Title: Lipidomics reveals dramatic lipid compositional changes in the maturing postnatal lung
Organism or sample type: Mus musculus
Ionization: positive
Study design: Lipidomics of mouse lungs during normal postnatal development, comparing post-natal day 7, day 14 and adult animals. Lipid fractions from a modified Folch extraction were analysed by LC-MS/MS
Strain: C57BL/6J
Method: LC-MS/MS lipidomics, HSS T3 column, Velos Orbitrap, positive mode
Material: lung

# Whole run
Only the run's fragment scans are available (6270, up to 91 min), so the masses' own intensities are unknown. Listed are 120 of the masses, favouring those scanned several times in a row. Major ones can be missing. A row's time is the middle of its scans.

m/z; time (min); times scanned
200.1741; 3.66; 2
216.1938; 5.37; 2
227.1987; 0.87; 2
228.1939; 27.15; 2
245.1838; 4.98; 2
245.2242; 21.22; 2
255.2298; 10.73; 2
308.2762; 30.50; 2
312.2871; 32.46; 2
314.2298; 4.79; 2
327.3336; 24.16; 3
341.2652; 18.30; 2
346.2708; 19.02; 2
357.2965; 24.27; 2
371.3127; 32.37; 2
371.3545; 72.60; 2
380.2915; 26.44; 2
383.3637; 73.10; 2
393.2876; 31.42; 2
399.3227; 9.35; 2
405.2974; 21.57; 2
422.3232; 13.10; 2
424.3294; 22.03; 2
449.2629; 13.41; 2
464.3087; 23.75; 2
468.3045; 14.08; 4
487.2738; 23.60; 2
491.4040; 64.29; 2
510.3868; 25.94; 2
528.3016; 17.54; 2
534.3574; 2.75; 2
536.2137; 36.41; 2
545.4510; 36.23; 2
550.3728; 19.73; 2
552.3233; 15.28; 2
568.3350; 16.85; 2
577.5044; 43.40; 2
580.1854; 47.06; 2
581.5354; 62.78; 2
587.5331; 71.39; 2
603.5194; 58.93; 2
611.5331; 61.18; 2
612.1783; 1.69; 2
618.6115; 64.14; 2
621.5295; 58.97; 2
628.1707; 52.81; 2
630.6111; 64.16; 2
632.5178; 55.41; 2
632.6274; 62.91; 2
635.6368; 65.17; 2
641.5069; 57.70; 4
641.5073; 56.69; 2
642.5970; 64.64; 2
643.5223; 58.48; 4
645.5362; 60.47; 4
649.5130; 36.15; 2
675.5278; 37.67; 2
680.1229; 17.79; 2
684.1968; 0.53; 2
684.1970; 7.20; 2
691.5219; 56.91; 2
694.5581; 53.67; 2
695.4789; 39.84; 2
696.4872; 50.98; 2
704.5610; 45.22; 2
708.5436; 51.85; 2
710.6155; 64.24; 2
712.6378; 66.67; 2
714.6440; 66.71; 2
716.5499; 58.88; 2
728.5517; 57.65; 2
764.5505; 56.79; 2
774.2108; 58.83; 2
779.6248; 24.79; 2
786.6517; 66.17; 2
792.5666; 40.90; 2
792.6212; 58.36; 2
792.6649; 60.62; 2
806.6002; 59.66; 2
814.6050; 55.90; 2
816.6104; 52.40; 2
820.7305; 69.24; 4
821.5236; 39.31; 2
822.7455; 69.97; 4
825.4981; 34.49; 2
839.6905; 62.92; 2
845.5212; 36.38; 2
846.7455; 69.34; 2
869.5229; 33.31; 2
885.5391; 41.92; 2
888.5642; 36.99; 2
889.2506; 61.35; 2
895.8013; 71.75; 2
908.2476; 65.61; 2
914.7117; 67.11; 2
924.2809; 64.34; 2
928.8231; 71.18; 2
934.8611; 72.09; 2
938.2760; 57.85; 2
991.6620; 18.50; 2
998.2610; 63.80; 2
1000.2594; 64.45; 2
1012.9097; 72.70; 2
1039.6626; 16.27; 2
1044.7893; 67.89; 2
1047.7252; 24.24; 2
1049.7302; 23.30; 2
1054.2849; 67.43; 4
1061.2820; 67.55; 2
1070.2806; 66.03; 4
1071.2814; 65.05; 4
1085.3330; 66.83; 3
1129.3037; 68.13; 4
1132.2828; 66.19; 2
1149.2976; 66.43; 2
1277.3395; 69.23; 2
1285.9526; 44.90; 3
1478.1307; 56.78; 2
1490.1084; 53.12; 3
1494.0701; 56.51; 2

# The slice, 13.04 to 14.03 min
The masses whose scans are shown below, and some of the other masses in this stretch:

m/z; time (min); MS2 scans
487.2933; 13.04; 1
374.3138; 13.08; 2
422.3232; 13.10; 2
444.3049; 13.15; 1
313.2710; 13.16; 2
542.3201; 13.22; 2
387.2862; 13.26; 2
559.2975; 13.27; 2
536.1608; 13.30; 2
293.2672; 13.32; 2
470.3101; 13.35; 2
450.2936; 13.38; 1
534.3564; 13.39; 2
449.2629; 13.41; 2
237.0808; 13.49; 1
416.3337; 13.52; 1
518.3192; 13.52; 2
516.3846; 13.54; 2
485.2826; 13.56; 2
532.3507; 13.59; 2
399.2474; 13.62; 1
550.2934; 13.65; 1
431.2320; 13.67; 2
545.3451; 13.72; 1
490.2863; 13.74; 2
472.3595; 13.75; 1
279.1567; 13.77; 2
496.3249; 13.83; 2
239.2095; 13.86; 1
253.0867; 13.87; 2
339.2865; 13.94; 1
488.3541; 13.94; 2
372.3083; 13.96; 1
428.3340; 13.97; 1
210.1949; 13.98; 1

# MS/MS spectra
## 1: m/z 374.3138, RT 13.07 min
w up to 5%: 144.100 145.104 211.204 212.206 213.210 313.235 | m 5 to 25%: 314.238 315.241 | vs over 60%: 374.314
Precursor loses C3H9N to 315.241. Small ions: 144.100 C7H14NO2+. No confident formula. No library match.

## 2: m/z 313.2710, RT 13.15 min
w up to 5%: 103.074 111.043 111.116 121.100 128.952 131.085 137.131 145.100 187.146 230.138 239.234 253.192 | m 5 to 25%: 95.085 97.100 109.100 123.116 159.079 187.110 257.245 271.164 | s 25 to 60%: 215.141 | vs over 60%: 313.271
Ion formula probably C19H37O3+. This spectrum alone may not be enough to confirm it.

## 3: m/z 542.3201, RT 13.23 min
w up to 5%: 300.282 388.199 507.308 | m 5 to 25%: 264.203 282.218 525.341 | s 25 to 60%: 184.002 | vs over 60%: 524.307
The ion is C28H49NO7P+. A better scan would help confirm this.

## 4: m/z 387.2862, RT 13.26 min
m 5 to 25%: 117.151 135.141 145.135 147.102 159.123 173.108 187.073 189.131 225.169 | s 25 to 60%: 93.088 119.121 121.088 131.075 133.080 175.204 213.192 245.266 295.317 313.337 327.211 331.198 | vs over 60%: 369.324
The ion is C25H39O3+. A better scan would help confirm this. Much of the strong signal is not assigned to this ion.

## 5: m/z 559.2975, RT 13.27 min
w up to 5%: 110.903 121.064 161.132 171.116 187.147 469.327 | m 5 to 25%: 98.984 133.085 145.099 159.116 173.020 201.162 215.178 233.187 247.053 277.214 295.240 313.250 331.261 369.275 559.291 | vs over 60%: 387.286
Tentatively the lipid LPG 22:5 (C28H47O9P, [M+H]+). Confidence 0.55.
Fragment ions:
98.984 H4O4P+
121.064 C8H9O+
133.085 C6H13O3+
159.116 C12H15+
171.116 C13H15+
173.020 C3H10O6P+
187.147 C14H19+
201.162 C15H21+
215.178 C16H23+
277.214 C18H29O2+
295.240 C22H31+
313.250 C22H33O+
331.261 C22H35O2+
387.286 C25H39O3+

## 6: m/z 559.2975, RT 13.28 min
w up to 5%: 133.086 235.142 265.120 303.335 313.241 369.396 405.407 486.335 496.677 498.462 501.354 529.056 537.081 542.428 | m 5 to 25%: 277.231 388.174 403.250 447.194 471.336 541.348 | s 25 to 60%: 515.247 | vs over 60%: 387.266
Ion formula probably C28H48O9P+. A better scan would help confirm this.

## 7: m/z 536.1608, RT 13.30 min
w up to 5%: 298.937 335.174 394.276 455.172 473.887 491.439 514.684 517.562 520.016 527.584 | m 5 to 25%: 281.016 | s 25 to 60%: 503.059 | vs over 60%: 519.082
Reads as siloxane background ion. A better scan would help confirm this. Confidence 0.93.

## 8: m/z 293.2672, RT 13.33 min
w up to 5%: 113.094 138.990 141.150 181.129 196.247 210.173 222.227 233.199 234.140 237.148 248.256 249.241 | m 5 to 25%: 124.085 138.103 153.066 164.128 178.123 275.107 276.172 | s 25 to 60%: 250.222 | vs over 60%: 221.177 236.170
The ion is C17H33N4+. A better scan would help confirm this. Much of the strong signal is not assigned to this ion.

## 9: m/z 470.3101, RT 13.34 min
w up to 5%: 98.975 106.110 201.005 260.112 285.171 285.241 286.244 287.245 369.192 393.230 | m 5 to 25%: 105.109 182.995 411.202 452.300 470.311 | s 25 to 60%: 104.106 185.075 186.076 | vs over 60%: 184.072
Precursor loses H2O to 452.300. Small ions: 104.106 C5H14NO+. Possible markers: 104.106 (choline). No confident formula. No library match.

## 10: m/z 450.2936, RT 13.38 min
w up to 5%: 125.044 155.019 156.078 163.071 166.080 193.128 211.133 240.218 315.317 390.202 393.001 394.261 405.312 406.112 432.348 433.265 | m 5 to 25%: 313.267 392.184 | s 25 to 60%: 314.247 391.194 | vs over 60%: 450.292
The ion is C22H45NO6P+. A better scan would help confirm this.

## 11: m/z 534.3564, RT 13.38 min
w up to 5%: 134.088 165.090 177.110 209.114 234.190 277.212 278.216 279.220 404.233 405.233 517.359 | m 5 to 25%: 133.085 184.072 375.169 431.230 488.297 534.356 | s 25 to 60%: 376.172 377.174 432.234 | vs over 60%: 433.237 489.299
Precursor loses C2H7N to 489.299. Small ions: 133.085 C6H13O3+. Tentative formulas, best first: C31H52NO4S+, score 0.25. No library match.

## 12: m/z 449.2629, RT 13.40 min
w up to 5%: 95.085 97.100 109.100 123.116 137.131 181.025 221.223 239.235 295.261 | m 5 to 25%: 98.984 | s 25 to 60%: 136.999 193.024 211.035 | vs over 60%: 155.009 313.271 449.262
Small ions: 109.100 C8H13+, 95.085 C7H11+. Tentative formulas, best first: C22H42O7P+, score 0.26. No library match.

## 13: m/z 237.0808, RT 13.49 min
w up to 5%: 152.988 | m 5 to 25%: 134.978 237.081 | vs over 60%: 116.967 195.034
Reads as inorganic or metal-containing ion. Confidence 0.93.

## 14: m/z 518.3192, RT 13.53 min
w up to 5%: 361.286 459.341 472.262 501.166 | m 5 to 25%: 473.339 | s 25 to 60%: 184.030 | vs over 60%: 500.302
The ion is C26H49NO7P+. A better scan would help confirm this.

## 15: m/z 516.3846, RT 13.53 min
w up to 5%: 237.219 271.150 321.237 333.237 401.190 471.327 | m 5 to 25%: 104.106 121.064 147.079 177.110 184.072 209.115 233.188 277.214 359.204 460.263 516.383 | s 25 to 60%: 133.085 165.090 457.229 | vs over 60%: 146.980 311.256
Ion formula probably C28H54NO7+. This spectrum alone may not be enough to confirm it. Confidence 0.61.
Possible structures for C28H50O7 [M+NH4]+ (probability):
CCCCCCCCCCc1ccc(OCCOCCOCCOCCOCCOCCO)cc1: 0.10
none of these: 0.90
Fragment ions:
121.064 C8H9O+
147.079 C10H11O+
165.090 C10H13O2+
209.115 C12H17O3+
233.188 C16H25O+
277.214 C18H29O2+
311.256 C19H35O3+
359.204 C18H31O7+
471.327 C26H47O7+ loss of C2H7N
516.383 precursor

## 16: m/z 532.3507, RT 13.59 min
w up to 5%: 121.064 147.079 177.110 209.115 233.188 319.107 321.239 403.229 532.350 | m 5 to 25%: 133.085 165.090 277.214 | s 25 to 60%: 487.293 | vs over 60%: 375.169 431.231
Small ions: 133.085 C6H13O3+. Tentative formulas, best first: C31H51NO4P+, score 0.17. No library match.

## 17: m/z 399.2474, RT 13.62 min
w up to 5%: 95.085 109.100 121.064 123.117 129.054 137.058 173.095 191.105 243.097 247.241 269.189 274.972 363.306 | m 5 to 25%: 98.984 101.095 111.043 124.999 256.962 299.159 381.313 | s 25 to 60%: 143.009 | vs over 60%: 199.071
Likely Tri(butoxyethyl)phosphate, CCCCOCCOP(=O)(OCCOCCCC)OCCOCCCC or a close isomer (C18H39O7P, [M+H]+). Confidence 0.87. Class: Organic phosphoric acids and derivatives.
Possible structures for C18H39O7P [M+H]+ (probability):
Tri(butoxyethyl)phosphate, CCCCOCCOP(=O)(OCCOCCCC)OCCOCCCC: 0.44
none of these: 0.56
Fragment ions:
95.085 C7H11+
98.984 H4O4P+
101.095 C6H13O+
111.043 C6H7O2+
124.999 C2H6O4P+
143.009 C2H8O5P+
199.071 C6H16O5P+
299.159 C12H28O6P+

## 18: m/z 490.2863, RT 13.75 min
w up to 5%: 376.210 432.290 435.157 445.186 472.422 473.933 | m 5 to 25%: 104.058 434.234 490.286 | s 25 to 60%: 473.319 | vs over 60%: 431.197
The ion is C22H46NNaO7P+. A better scan would help confirm this. Much of the strong signal is not assigned to this ion.

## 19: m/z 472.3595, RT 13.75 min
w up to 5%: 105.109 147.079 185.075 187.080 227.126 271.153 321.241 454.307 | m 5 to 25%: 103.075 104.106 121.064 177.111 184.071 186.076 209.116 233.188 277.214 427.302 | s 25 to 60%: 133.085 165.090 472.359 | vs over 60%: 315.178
Likely formula C26H46O6 ([M+NH4]+, ion C26H50NO6+). Confidence 0.83. Class: Benzene and substituted derivatives.
Possible structures for C26H46O6 [M+NH4]+ (probability):
CCOCCOCCOCCOCCOCCOc1ccc(C(C)(C)CC(C)(C)C)cc1: 0.12
CCCCCCCC(C)(C)c1ccc(OCCOCCOCCOCCOCCO)cc1 (in silico): 0.03
none of these: 0.85
Fragment ions:
103.075 C5H11O2+
121.064 C8H9O+
165.090 C10H13O2+
209.116 C12H17O3+
227.126 C12H19O4+
233.188 C16H25O+
315.178 C16H27O6+
427.302 C24H43O6+ loss of C2H7N
472.359 precursor

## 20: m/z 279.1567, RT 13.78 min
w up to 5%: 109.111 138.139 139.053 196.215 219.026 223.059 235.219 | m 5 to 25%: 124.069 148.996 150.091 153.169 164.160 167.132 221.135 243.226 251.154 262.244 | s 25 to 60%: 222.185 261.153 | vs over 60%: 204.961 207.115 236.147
Ion formula probably C16H23O4+. A better scan would help confirm this. Much of the strong signal is not assigned to this ion.

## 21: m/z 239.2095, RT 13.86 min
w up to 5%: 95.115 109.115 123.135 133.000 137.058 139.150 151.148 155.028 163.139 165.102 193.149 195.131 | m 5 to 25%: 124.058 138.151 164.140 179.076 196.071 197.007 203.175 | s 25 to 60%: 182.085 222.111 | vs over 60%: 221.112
The ion is C14H27N2O+. A better scan would help confirm this. Much of the strong signal is not assigned to this ion.

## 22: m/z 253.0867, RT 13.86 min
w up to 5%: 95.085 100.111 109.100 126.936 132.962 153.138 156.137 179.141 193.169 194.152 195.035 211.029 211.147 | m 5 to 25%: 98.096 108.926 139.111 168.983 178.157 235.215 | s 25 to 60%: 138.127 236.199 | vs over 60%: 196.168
Small ions: 139.111 C9H15O+. No confident formula. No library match.

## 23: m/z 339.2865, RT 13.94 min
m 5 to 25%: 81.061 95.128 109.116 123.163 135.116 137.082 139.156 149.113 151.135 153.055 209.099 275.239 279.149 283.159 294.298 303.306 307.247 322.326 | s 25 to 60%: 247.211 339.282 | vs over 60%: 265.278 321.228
The ion is C21H39O3+. A better scan would help confirm this. Much of the strong signal is not assigned to this ion.

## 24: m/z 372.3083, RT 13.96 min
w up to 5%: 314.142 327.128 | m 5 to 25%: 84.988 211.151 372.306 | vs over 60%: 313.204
Ion formula probably C21H42NO4+. A better scan would help confirm this. Much of the strong signal is not assigned to this ion.

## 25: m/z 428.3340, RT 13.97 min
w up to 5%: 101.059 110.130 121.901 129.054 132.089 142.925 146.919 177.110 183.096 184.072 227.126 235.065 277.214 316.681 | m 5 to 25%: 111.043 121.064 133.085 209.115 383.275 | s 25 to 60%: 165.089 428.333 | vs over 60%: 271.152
Likely formula C24H42O5 ([M+NH4]+, ion C24H46NO5+). A better scan would help confirm this. Confidence 0.87.
Fragment ions:
101.059 C5H9O2+
111.043 C6H7O2+
121.064 C8H9O+
165.089 C10H13O2+
209.115 C12H17O3+
271.152 C14H23O5+
428.333 precursor

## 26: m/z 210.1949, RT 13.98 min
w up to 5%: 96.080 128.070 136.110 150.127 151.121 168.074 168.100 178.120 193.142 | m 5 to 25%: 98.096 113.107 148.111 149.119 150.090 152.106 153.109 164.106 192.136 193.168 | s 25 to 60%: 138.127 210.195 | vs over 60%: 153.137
Likely formula C12H23N3 ([M+H]+, ion C12H24N3+). Confidence 0.84.
Fragment ions:
98.096 C6H12N+
113.107 C6H13N2+ loss of C6H11N
138.127 C9H16N+ loss of C3H8N2
149.119 C10H15N+•
153.137 C9H17N2+ loss of C3H7N
193.168 C12H21N2+ loss of NH3
210.195 precursor

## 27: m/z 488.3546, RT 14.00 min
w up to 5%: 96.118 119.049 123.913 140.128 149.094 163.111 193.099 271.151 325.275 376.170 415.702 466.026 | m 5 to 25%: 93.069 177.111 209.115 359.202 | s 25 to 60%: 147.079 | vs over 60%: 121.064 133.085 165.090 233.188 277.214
[M+NH4]+ of C26H46O7, probably CC(C)(C)CC(C)(C)c1ccc(OCCOCCOCCOCCOCCOCCO)cc1. Confidence 0.71. Class: Benzene and substituted derivatives.
Possible structures for C26H46O7 [M+NH4]+ (probability):
CC(C)(C)CC(C)(C)c1ccc(OCCOCCOCCOCCOCCOCCO)cc1: 0.71
none of these: 0.29
Fragment ions:
93.069 C7H9+
121.064 C8H9O+
147.079 C10H11O+
163.111 C11H15O+
165.090 C10H13O2+
209.115 C12H17O3+
233.188 C16H25O+ (piece *CCOc1ccc(C(C)(C)CC(C)(C)C)cc1)
271.151 C14H23O5+

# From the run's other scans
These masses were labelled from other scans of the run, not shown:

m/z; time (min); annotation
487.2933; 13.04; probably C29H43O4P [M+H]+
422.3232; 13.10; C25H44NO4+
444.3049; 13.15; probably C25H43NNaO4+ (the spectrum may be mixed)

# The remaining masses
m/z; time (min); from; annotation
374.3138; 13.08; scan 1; unknown
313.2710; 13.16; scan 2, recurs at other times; tentatively C19H37O3+ (perhaps background, or a peak's tail)
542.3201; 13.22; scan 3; probably C28H49NO7P+
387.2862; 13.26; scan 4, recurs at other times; probably C25H39O3+ (the spectrum may be mixed) (perhaps background, or a peak's tail)
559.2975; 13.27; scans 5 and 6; tentatively LPG 22:5, C28H47O9P [M+H]+
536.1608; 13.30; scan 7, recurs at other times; probably a siloxane background ion (perhaps background, or a peak's tail)
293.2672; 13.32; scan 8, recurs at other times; probably C17H33N4+ (the spectrum may be mixed) (perhaps background, or a peak's tail)
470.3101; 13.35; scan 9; unknown
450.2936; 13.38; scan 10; probably C22H45NO6P+
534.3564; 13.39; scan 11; unknown
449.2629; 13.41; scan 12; unknown
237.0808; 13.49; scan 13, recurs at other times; probably an inorganic or metal-containing ion (perhaps background, or a peak's tail)
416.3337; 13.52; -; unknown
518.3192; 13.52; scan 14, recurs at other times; probably C26H49NO7P+ (perhaps background, or a peak's tail)
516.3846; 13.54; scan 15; tentatively C28H54NO7+
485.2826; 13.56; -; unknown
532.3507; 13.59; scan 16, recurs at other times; unknown (perhaps background, or a peak's tail)
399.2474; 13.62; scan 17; likely Tri(butoxyethyl)phosphate or an isomer, C18H39O7P [M+H]+, usually a lab contaminant
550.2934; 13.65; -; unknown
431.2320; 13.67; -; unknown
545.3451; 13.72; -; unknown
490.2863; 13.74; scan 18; probably C22H46NNaO7P+ (the spectrum may be mixed)
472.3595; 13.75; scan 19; probably C26H46O6 [M+NH4]+
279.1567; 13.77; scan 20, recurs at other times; tentatively C16H23O4+ (the spectrum may be mixed) (perhaps background, or a peak's tail)
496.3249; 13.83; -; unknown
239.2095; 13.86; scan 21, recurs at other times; probably C14H27N2O+ (the spectrum may be mixed) (perhaps background, or a peak's tail)
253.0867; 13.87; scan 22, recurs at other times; unknown (perhaps background, or a peak's tail)
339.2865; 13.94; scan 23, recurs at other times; probably C21H39O3+ (the spectrum may be mixed) (perhaps background, or a peak's tail)
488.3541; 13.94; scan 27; likely CC(C)(C)CC(C)(C)c1ccc(OCCOCCOCCOCCOCCOCCO)cc1, C26H46O7 [M+NH4]+, usually a lab contaminant
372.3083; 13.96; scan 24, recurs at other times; tentatively C21H42NO4+ (the spectrum may be mixed) (perhaps background, or a peak's tail)
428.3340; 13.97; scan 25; probably C24H42O5 [M+NH4]+
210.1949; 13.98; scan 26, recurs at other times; probably C12H23N3 [M+H]+ (perhaps background, or a peak's tail)